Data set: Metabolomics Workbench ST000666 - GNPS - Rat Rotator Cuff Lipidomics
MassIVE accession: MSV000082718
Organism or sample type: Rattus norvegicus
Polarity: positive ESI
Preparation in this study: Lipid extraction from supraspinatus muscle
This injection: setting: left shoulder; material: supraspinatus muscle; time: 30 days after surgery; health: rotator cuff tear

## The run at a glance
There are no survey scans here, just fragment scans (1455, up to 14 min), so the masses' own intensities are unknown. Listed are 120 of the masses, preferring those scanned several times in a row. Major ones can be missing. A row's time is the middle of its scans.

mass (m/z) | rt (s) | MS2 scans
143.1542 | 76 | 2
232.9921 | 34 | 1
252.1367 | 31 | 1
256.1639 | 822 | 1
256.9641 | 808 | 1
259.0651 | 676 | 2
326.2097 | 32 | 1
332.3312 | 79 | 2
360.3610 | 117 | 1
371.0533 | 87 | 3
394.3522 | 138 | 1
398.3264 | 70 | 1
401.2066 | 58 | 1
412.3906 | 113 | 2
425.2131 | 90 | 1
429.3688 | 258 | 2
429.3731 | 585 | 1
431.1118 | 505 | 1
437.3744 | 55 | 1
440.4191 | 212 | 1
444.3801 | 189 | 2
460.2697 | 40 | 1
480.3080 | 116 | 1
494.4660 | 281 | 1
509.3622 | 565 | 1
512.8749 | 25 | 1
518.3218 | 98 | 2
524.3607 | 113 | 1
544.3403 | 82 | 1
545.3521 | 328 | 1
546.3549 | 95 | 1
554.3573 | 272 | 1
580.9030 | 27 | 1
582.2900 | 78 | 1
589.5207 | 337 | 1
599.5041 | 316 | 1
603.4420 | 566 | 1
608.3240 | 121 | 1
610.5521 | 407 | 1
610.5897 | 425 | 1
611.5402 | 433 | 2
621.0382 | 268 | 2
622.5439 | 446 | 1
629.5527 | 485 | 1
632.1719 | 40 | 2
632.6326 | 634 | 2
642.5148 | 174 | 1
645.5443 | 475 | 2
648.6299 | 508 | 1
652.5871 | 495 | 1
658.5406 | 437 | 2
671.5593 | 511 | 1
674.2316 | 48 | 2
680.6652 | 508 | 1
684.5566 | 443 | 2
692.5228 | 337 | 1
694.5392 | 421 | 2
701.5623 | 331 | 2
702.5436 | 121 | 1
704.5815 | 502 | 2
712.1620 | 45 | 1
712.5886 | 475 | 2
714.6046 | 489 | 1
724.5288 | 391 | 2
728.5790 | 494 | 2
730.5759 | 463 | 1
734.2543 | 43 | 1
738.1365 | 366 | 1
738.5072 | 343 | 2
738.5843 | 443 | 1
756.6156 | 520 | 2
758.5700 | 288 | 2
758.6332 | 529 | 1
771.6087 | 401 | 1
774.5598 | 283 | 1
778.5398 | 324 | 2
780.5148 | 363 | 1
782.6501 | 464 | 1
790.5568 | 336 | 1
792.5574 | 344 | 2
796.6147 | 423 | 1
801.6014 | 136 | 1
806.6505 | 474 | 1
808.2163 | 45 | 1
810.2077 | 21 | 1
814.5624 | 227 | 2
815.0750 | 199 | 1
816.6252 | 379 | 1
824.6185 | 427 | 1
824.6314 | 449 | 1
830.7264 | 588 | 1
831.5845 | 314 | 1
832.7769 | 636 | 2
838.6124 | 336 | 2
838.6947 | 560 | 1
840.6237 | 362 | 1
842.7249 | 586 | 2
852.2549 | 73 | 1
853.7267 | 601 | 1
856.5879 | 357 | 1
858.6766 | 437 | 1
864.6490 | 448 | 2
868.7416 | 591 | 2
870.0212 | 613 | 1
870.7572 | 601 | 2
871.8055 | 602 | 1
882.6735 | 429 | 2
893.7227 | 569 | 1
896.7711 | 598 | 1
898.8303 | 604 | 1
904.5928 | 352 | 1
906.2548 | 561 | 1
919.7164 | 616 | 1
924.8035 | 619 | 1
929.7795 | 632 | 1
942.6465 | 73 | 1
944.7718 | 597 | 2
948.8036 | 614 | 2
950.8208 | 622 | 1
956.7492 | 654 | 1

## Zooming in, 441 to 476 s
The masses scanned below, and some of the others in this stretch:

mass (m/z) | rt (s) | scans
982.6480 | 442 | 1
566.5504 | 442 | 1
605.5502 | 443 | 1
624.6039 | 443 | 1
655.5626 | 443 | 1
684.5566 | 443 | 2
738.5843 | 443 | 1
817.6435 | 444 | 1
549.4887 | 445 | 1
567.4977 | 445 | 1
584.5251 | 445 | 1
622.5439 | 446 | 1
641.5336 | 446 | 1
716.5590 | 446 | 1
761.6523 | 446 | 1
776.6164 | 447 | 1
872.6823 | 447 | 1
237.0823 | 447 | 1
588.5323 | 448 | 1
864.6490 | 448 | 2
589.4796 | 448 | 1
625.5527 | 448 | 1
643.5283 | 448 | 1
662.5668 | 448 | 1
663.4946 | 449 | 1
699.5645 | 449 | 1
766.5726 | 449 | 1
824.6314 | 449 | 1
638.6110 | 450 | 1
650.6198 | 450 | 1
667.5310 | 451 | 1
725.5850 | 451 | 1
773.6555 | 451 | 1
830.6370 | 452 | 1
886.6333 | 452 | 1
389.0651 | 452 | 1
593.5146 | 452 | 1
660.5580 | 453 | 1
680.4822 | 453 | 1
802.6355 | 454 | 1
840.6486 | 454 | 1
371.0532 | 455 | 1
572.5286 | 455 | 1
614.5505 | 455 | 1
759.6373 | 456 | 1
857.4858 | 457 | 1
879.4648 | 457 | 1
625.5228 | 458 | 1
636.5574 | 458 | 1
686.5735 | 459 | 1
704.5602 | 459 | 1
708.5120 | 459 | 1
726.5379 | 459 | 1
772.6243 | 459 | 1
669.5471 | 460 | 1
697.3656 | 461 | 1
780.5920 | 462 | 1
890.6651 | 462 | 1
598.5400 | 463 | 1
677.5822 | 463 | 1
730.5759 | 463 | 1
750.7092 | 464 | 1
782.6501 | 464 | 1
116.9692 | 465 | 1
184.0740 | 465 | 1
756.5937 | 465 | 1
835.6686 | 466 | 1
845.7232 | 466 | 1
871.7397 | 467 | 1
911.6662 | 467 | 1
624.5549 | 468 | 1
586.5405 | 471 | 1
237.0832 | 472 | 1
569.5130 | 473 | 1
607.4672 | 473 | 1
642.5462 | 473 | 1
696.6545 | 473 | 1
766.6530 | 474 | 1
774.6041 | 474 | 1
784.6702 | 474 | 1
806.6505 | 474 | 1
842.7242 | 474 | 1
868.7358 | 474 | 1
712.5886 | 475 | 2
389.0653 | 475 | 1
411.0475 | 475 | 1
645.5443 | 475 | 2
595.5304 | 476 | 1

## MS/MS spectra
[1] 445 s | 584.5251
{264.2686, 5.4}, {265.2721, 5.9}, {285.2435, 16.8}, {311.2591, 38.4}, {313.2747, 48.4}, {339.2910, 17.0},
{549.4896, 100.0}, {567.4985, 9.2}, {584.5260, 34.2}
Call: Fragments are those of a diacylglycerol. Mass fits DG 32:1, C35H66O5, as [M+NH4]+. Sum composition; the individual chains are not resolved.
Peaks:
- 264.2686 = C18H34N+
- 285.2435 = C17H33O3+
- 311.2591 = C19H35O3+
- 313.2747 = C19H37O3+
- 339.2910 = C21H39O3+
- 549.4896 = C35H65O4+ loss of H2O + NH3
- 567.4985 = C35H67O5+ loss of NH3
- 584.5260 = C35H70NO5+ precursor

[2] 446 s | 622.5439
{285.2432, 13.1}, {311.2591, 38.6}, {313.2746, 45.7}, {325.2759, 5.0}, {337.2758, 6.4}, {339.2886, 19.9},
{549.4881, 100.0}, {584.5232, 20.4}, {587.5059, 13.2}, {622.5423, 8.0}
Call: Ion formula C38H72NO5+; adduct and structure open. Estimated probability 0.95. Likely class: Glycerolipids.
Peaks:
- 285.2432 = C17H33O3+
- 311.2591 = C19H35O3+
- 313.2746 = C19H37O3+
- 325.2759 = C20H37O3+
- 337.2758 = C21H37O3+
- 339.2886 = C21H39O3+
- 549.4881 = C35H65O4+ loss of C3H7NO
- 584.5232 = C35H70NO5+ loss of C3H2
- 587.5059 = C38H67O4+ loss of H2O + NH3
- 622.5423 = C38H72NO5+ precursor

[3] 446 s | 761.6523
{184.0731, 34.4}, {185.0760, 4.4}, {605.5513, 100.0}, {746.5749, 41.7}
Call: C43H90N2O6P+; most likely C43H89N2O6P as [M+H]+. No structure assigned. Estimated probability 0.86. Likely class: Sphingolipids.
Peaks:
- 184.0731 = C5H15NO4P+

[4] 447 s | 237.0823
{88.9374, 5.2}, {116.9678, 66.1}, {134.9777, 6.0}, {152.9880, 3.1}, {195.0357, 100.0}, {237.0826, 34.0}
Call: Reads as inorganic or metal-containing ion. Estimated probability 0.93.

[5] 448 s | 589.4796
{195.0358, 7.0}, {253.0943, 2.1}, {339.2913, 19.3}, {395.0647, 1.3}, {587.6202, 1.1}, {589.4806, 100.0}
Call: Appears at about the same time as scan 1, and together they fit one molecule, C35H66O5, as [M+NH4]+ there and [M+Na]+ here. The ion is then C35H66NaO5+.
Peaks:
- 339.2913 = C21H39O3+
- 589.4806 = C35H66NaO5+ precursor

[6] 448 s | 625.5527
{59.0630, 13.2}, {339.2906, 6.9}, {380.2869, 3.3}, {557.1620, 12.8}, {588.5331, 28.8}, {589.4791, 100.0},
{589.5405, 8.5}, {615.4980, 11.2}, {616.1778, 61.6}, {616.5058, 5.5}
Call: Ion formula C37H73N2O5+; adduct and structure open. This ion alone may not settle the call. Much of the strong signal is not assigned to this ion.

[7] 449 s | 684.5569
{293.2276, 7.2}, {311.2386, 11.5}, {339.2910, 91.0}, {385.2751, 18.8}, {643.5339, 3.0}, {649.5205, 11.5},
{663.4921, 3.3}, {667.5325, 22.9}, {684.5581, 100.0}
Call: Fragments are those of a diacylglycerol. Mass fits DG 18:1_22:6, C43H70O5, as [M+NH4]+. Double-bond positions are not determined.
Peaks:
- 293.2276 = C22H29+
- 311.2386 = C22H31O+
- 339.2910 = C21H39O3+
- 385.2751 = C25H37O3+
- 649.5205 = C43H69O4+ loss of H2O + NH3
- 667.5325 = C43H71O5+ loss of NH3
- 684.5581 = C43H74NO5+ precursor

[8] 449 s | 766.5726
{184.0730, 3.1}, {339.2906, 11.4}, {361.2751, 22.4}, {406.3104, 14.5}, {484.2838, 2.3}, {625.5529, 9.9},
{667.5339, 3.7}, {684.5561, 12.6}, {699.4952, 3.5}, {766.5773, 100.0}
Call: Ion formula C44H81NO7P+; adduct and structure open. Estimated probability 0.98. Likely class: Glycerophospholipids.
Peaks:
- 184.0730 = C5H15NO4P+
- 339.2906 = C21H39O3+
- 361.2751 = C23H37O3+
- 484.2838 = C25H43NO6P+
- 625.5529 = C42H73O3+ loss of C2H8NO4P
- 766.5773 = C44H81NO7P+ precursor

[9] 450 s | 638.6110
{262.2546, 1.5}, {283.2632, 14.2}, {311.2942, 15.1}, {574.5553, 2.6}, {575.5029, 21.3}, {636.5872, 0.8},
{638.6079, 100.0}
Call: Tentative composition C40H80NO4+. Estimated probability 0.64.
Peaks:
- 262.2546 = C18H32N+
- 283.2632 = C18H35O2+
- 311.2942 = C20H39O2+
- 574.5553 = C38H72NO2+
- 638.6079 = C40H80NO4+ precursor

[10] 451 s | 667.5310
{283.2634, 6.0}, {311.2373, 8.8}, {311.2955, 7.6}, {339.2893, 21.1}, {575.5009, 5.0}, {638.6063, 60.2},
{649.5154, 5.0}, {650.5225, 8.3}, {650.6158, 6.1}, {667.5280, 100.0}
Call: Tentative composition C43H71O5+.

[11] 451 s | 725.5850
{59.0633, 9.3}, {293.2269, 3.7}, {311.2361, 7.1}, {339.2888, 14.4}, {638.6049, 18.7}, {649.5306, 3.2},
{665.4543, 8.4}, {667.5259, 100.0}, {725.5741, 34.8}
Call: Ion formula C45H77N2O5+; adduct and structure open. This ion alone may not settle the call.

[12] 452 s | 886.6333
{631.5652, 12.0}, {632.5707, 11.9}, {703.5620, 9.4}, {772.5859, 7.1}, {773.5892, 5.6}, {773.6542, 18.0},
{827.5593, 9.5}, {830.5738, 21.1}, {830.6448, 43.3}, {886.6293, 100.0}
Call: Likely the lipid PC 42:5 (C50H90NO8P, [M+Na]+). This ion alone may not settle the call. Estimated probability 0.89.
Peaks:
- 827.5593 = C47H81NaO8P+ loss of C3H9N
- 886.6293 = C50H90NNaO8P+ precursor

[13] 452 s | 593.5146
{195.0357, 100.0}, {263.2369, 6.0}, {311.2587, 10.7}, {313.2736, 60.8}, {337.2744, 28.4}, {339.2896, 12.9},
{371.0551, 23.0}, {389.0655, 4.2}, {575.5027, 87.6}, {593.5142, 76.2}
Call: Ion formula C37H69O5+; adduct and structure open. Estimated probability 1.00. Likely class: Glycerolipids.
Peaks:
- 263.2369 = C18H31O+
- 311.2587 = C19H35O3+
- 313.2736 = C19H37O3+
- 337.2744 = C21H37O3+
- 339.2896 = C21H39O3+
- 575.5027 = C37H67O4+ loss of H2O
- 593.5142 = C37H69O5+ precursor

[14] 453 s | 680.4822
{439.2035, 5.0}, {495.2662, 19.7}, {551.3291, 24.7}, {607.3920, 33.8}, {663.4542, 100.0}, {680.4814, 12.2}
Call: [M+NH4]+ of C42H63O4P, probably Tris(2,4-di-tert-butylphenyl)phosphate, CC(C)(C)c1ccc(OP(=O)(Oc2ccc(C(C)(C)C)cc2C(C)(C)C)Oc2ccc(C(C)(C)C)cc2C(C)(C)C)c(C(C)(C)C)c1. Estimated probability 0.73. Likely class: Organic phosphoric acids and derivatives.
Possible structures for C42H63O4P [M+NH4]+ (probability):
- Tris(2,4-di-tert-butylphenyl)phosphate, CC(C)(C)c1ccc(OP(=O)(Oc2ccc(C(C)(C)C)cc2C(C)(C)C)Oc2ccc(C(C)(C)C)cc2C(C)(C)C)c(C(C)(C)C)c1, p=73%
- tris(3,5-ditert-butylphenyl) phosphate, CC(C)(C)c1cc(OP(=O)(Oc2cc(C(C)(C)C)cc(C(C)(C)C)c2)Oc2cc(C(C)(C)C)cc(C(C)(C)C)c2)cc(C(C)(C)C)c1, p=4%
- none of these, p=23%
Peaks:
- 439.2035 = C26H32O4P+
- 495.2662 = C30H40O4P+ loss of C12H27N
- 551.3291 = C34H48O4P+ loss of C8H19N
- 607.3920 = C38H56O4P+ loss of C4H11N
- 663.4542 = C42H64O4P+ loss of NH3
- 680.4814 = C42H67NO4P+ precursor

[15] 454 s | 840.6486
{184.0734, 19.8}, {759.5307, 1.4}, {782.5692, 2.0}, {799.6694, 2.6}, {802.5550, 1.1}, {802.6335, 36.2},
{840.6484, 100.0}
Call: [M+H]+ of PC 40:3, C48H90NO8P (rule-based lipid annotation).
Peaks:
- 184.0734 = C5H15NO4P+
- 782.5692 = C44H81NO8P+ loss of C4H10
- 802.6335 = C45H89NO8P+ loss of C3H2
- 840.6484 = C48H91NO8P+ precursor

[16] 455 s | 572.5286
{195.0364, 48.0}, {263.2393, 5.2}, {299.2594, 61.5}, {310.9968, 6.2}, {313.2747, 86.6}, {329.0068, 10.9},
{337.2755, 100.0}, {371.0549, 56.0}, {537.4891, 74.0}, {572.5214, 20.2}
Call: DG 15:0_16:0, C34H66O5, [M+NH4]+; diacylglycerol by its class-specific fragments.
Peaks:
- 299.2594 = C18H35O3+
- 313.2747 = C19H37O3+
- 537.4891 = C34H65O4+ loss of H2O + NH3
- 572.5214 = C34H70NO5+ precursor

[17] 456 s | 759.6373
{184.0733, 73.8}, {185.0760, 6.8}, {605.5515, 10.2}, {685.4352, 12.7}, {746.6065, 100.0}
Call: [M+H]+ of SM 38:1;O2, C43H87N2O6P (rule-based lipid annotation).
Peaks:
- 184.0733 = C5H15NO4P+

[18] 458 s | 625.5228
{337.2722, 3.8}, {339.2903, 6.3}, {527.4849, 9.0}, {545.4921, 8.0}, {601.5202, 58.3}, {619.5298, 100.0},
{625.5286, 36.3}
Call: Reads as inorganic or metal-containing ion. Estimated probability 0.80.

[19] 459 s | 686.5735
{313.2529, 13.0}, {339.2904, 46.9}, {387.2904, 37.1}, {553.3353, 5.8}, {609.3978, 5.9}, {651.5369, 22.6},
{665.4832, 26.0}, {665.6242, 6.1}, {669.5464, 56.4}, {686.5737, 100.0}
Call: Level 3: DG 18:1_22:5 | C43H72O5 | [M+NH4]+. Double-bond positions are not determined.
Peaks:
- 313.2529 = C22H33O+
- 339.2904 = C21H39O3+
- 387.2904 = C25H39O3+
- 651.5369 = C43H71O4+ loss of H2O + NH3
- 669.5464 = C43H73O5+ loss of NH3
- 686.5737 = C43H76NO5+ precursor

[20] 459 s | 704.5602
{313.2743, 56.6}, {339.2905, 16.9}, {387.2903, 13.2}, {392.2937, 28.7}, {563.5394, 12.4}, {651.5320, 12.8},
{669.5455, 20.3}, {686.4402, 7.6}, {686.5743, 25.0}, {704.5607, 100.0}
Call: C39H79NO7P+; most likely C39H78NO7P as [M+H]+. No structure assigned. Estimated probability 0.90. Likely class: Glycerophospholipids.
Peaks:
- 313.2743 = C19H37O3+
- 339.2905 = C21H39O3+
- 387.2903 = C25H39O3+
- 392.2937 = C20H43NO4P+
- 563.5394 = C37H71O3+ loss of C2H8NO4P
- 651.5320 = C36H76O7P+ loss of C3H3N
- 704.5607 = C39H79NO7P+ precursor

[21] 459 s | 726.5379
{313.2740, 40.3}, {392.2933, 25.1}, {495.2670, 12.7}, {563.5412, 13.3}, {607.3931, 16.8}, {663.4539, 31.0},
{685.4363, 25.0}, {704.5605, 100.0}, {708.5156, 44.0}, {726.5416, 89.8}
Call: Ion formula C39H78NNaO7P+; adduct and structure open. This ion alone may not settle the call. Much of the strong signal is not assigned to this ion.

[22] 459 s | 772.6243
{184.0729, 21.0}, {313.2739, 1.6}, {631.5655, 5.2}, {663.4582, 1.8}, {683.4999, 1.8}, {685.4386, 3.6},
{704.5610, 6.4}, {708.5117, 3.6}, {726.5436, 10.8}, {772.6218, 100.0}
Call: Level 3: PC O-36:2 | C44H86NO7P | [M+H]+.
Peaks:
- 184.0729 = C5H15NO4P+
- 313.2739 = C19H37O3+
- 631.5655 = C41H75O4+
- 704.5610 = C39H79NO7P+ loss of C5H8
- 772.6218 = C44H87NO7P+ precursor

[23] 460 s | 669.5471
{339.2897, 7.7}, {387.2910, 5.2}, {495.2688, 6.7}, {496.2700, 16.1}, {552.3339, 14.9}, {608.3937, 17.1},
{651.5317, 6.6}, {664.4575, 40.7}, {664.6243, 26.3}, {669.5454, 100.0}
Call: Elutes with scan 19, and together they fit one molecule, C43H72O5, as [M+NH4]+ there and [M+H]+ here. So this ion is probably C43H73O5+.

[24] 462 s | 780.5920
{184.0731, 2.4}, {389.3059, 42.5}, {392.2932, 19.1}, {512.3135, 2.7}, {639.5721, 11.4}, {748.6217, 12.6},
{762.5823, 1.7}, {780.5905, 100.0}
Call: Ion formula C45H83NO7P+; adduct and structure open. Estimated probability 1.00. Likely class: Glycerophospholipids.
Peaks:
- 184.0731 = C5H15NO4P+
- 389.3059 = C25H41O3+
- 512.3135 = C27H47NO6P+
- 639.5721 = C43H75O3+ loss of C2H8NO4P
- 762.5823 = C45H81NO6P+ loss of H2O
- 780.5905 = C45H83NO7P+ precursor

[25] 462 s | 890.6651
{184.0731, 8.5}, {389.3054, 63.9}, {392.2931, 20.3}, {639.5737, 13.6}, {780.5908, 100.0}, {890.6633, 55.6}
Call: C52H93NO8P+; most likely C52H92NO8P as [M+H]+. No structure assigned. Estimated probability 0.73. Likely class: Glycerophospholipids.
Peaks:
- 184.0731 = C5H15NO4P+
- 389.3054 = C25H41O3+
- 392.2931 = C20H43NO4P+
- 639.5737 = C43H75O3+
- 780.5908 = C45H83NO7P+ loss of C7H10O
- 890.6633 = C52H93NO8P+ precursor

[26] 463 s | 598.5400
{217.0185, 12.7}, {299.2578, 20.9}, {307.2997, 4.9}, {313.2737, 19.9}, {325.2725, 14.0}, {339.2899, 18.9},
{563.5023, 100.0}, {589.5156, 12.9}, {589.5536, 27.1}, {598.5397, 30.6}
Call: [M+NH4]+ of DG 33:1, C36H68O5 (rule-based lipid annotation).
Peaks:
- 299.2578 = C18H35O3+
- 307.2997 = C21H39O+
- 313.2737 = C19H37O3+
- 325.2725 = C20H37O3+
- 339.2899 = C21H39O3+
- 563.5023 = C36H67O4+ loss of H2O + NH3
- 598.5397 = C36H72NO5+ precursor

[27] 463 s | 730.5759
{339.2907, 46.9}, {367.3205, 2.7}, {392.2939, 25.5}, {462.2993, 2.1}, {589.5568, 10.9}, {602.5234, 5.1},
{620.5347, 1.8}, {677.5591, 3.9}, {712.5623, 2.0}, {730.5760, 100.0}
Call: Ion formula C41H81NO7P+; adduct and structure open. Estimated probability 1.00. Likely class: Glycerophospholipids.
Peaks:
- 339.2907 = C21H39O3+
- 367.3205 = C23H43O3+
- 462.2993 = C23H45NO6P+
- 589.5568 = C39H73O3+ loss of C2H8NO4P
- 712.5623 = C41H79NO6P+ loss of H2O
- 730.5760 = C41H81NO7P+ precursor

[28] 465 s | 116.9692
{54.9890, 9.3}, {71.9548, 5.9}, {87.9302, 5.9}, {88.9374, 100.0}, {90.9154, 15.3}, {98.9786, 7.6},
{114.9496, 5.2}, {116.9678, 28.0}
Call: Reads as inorganic or metal-containing ion. Estimated probability 0.80.

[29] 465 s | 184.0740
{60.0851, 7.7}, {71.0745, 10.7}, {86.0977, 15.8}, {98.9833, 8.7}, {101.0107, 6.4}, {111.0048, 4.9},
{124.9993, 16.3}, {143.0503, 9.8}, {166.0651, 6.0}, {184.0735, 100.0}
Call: Ion formula C5H15NO4P+; adduct and structure open.

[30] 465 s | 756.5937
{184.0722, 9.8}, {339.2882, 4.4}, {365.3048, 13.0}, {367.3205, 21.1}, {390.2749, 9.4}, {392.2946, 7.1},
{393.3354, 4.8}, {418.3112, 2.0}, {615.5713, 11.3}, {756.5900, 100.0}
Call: Ion formula C43H83NO7P+; adduct and structure open. Estimated probability 0.97. Likely class: Glycerophospholipids.
Peaks:
- 339.2882 = C21H39O3+
- 365.3048 = C23H41O3+
- 367.3205 = C23H43O3+
- 390.2749 = C24H38O4+•
- 393.3354 = C25H45O3+
- 615.5713 = C41H75O3+ loss of C2H8NO4P
- 756.5900 = C43H83NO7P+ precursor

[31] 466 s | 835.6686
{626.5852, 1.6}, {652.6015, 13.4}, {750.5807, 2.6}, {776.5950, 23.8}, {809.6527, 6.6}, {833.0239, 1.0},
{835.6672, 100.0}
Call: C47H93N2NaO6P+; most likely C47H93N2O6P as [M+Na]+. No structure assigned. Estimated probability 0.96. Likely class: Sphingolipids.
Peaks:
- 776.5950 = C44H84NNaO6P+ loss of C3H9N
- 835.6672 = C47H93N2NaO6P+ precursor

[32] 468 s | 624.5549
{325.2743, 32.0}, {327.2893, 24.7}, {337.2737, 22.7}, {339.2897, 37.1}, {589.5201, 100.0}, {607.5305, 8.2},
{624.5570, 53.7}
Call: Lipid: DG 35:2 (C38H70O5, [M+NH4]+).
Peaks:
- 325.2743 = C20H37O3+
- 327.2893 = C20H39O3+
- 337.2737 = C21H37O3+
- 339.2897 = C21H39O3+
- 589.5201 = C38H69O4+ loss of H2O + NH3
- 607.5305 = C38H71O5+ loss of NH3
- 624.5570 = C38H74NO5+ precursor

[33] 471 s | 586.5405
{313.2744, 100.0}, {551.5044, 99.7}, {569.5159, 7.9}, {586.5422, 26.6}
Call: The fragments point to diacylglycerol: DG 16:0_16:0, C35H68O5, [M+NH4]+.
Peaks:
- 313.2744 = C19H37O3+
- 551.5044 = C35H67O4+ loss of H2O + NH3
- 569.5159 = C35H69O5+ loss of NH3
- 586.5422 = C35H72NO5+ precursor

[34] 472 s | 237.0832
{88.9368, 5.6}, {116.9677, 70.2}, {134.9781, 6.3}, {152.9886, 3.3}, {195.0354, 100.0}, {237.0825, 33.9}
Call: Reads as inorganic or metal-containing ion. Estimated probability 0.93.

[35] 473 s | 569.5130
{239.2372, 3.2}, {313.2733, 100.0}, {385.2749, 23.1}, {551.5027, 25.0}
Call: Comes out with scan 33, and together they fit one molecule, C35H68O5, as [M+NH4]+ there and [M+H]+ here. The ion is then C35H69O5+.
Peaks:
- 313.2733 = C19H37O3+
- 551.5027 = C35H67O4+ loss of H2O

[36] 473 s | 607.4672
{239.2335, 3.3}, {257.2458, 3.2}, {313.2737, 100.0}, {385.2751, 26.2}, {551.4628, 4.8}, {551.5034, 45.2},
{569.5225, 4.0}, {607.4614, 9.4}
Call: Tentative composition C35H68KO5+.
Peaks:
- 313.2737 = C19H37O3+
- 551.5034 = C35H67O4+ loss of HKO

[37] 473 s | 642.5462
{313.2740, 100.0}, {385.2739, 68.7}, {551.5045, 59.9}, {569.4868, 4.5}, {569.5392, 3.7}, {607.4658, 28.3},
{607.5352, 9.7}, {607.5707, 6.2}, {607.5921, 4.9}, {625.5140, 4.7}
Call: Candidate ion formulas, none certain: C41H72NO4+ 0.78. Under C41H72NO4+: assigned ions: 551.5045 C35H67O4+, 385.2739 C25H37O3+, 313.2740 C19H37O3+.

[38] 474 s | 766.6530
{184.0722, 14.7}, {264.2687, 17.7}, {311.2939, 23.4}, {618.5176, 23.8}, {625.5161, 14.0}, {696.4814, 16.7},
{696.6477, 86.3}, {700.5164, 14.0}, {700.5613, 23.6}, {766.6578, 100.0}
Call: Likely the lipid HexCer 40:1;O2 (C46H89NO8, [M+H-H2O]+). This scan alone may not settle the call. Estimated probability 0.71.
Peaks:
- 264.2687 = C18H34N+
- 311.2939 = C20H39O2+
- 696.6477 = C43H86NO5+ loss of C3H2O2
- 766.6578 = C46H88NO7+ precursor

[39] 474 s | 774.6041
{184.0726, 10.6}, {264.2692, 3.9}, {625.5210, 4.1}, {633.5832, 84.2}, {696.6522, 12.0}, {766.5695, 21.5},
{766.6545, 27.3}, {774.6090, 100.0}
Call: Formula only (level 4): ion C43H85NO8P+; adduct uncertain.
Peaks:
- 184.0726 = C5H15NO4P+
- 264.2692 = C18H34N+
- 625.5210 = C41H69O4+
- 633.5832 = C41H77O4+ loss of C2H8NO4P
- 774.6090 = C43H85NO8P+ precursor

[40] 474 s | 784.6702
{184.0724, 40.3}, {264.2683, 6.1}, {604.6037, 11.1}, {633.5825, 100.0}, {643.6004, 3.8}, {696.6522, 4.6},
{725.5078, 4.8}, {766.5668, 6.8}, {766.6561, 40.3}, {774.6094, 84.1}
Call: Neutral losses: H2O to 766.6561, C6H12O6 to 604.6037.

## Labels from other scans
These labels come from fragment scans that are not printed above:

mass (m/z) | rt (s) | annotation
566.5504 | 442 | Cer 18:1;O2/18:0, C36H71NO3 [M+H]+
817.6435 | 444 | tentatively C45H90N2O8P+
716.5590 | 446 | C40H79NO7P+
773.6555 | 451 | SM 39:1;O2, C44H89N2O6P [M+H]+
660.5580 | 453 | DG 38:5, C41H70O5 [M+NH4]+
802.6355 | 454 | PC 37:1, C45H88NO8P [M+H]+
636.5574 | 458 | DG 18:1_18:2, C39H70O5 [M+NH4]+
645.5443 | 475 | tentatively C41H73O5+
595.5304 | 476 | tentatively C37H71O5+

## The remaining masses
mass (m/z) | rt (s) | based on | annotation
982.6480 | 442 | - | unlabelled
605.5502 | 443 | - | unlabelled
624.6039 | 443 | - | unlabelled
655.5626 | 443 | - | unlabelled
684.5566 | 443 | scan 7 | DG 18:1_22:6, C43H70O5 [M+NH4]+
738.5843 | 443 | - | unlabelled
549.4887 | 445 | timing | probably [M+H-H2O]+ of the molecule that gives 584.5251 (DG 32:1)
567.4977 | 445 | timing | probably [M+H]+ of the molecule that gives 584.5251 (DG 32:1)
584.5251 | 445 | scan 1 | DG 32:1, C35H66O5 [M+NH4]+
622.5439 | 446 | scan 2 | C38H72NO5+
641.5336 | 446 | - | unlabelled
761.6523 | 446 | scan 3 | probably C43H89N2O6P [M+H]+
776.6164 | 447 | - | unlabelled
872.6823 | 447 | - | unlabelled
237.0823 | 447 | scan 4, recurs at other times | probably an inorganic or metal-containing ion (perhaps background, or a peak's tail)
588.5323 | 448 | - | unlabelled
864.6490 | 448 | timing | probably [M+H]+ of the molecule that gives 886.6333 (likely PC 42:5)
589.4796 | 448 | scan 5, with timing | probably [M+Na]+ of the molecule that gives 584.5251 (DG 32:1)
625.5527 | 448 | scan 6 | probably C37H73N2O5+ (the spectrum may be mixed)
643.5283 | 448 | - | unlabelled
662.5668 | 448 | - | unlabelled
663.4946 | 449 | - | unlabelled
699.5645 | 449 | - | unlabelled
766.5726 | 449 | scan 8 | C44H81NO7P+
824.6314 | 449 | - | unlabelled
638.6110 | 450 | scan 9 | tentatively C40H80NO4+
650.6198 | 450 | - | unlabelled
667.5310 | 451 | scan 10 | tentatively C43H71O5+
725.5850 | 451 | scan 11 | probably C45H77N2O5+
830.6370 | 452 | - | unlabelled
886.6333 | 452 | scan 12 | likely PC 42:5, C50H90NO8P [M+Na]+
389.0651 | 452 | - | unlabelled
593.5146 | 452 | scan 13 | C37H69O5+
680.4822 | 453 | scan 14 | likely Tris(2,4-di-tert-butylphenyl)phosphate, C42H63O4P [M+NH4]+, usually a lab contaminant
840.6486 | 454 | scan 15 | PC 40:3, C48H90NO8P [M+H]+
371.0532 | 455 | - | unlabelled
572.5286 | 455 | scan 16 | DG 15:0_16:0, C34H66O5 [M+NH4]+
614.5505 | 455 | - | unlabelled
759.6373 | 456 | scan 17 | SM 38:1;O2, C43H87N2O6P [M+H]+
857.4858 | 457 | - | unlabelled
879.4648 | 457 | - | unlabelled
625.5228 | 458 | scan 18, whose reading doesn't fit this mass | unlabelled
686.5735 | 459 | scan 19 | DG 18:1_22:5, C43H72O5 [M+NH4]+
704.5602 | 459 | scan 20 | probably C39H78NO7P [M+H]+
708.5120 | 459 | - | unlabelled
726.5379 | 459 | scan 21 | probably C39H78NNaO7P+ (the spectrum may be mixed)
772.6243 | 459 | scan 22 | PC O-36:2, C44H86NO7P [M+H]+
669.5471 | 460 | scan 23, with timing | probably [M+H]+ of the molecule that gives 686.5735 (DG 18:1_22:5)
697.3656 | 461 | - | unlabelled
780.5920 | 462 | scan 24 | C45H83NO7P+
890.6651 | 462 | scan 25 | probably C52H92NO8P [M+H]+
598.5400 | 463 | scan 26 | DG 33:1, C36H68O5 [M+NH4]+
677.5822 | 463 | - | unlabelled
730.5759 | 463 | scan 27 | C41H81NO7P+
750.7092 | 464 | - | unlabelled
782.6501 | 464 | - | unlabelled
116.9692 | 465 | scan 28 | probably an inorganic or metal-containing ion
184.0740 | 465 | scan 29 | probably C5H15NO4P+
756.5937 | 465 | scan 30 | C43H83NO7P+
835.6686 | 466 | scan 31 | probably C47H93N2O6P [M+Na]+
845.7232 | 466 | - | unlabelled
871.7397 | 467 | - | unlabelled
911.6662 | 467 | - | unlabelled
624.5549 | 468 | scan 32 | DG 35:2, C38H70O5 [M+NH4]+
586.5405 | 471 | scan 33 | DG 16:0_16:0, C35H68O5 [M+NH4]+
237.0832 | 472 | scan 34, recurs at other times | probably an inorganic or metal-containing ion (perhaps background, or a peak's tail)
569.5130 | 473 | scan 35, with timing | probably [M+H]+ of the molecule that gives 586.5405 (DG 16:0_16:0)
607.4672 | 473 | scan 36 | tentatively C35H68KO5+
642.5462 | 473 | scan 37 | unlabelled
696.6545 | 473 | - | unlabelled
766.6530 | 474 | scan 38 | likely HexCer 40:1;O2, C46H89NO8 [M+H-H2O]+
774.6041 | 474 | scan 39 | C43H85NO8P+
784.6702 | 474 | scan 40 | unlabelled
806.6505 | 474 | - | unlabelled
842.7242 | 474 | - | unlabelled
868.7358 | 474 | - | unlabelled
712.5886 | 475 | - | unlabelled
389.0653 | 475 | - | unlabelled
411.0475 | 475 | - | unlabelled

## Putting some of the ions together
- At 445 s, 4 masses probably come from one molecule, DG 32:1 (C35H66O5): 584.5251 [M+NH4]+, 567.4977 [M+H]+, 589.4796 [M+Na]+ and 549.4887 [M+H-H2O]+.
- At 452 s, 2 masses probably come from one molecule, likely PC 42:5 (C50H90NO8P): 886.6333 [M+Na]+ and 864.6490 [M+H]+.
- At 459 s, 2 masses probably come from one molecule, DG 18:1_22:5 (C43H72O5): 686.5735 [M+NH4]+ and 669.5471 [M+H]+.
- At 471 s, 2 masses probably come from one molecule, DG 16:0_16:0 (C35H68O5): 586.5405 [M+NH4]+ and 569.5130 [M+H]+.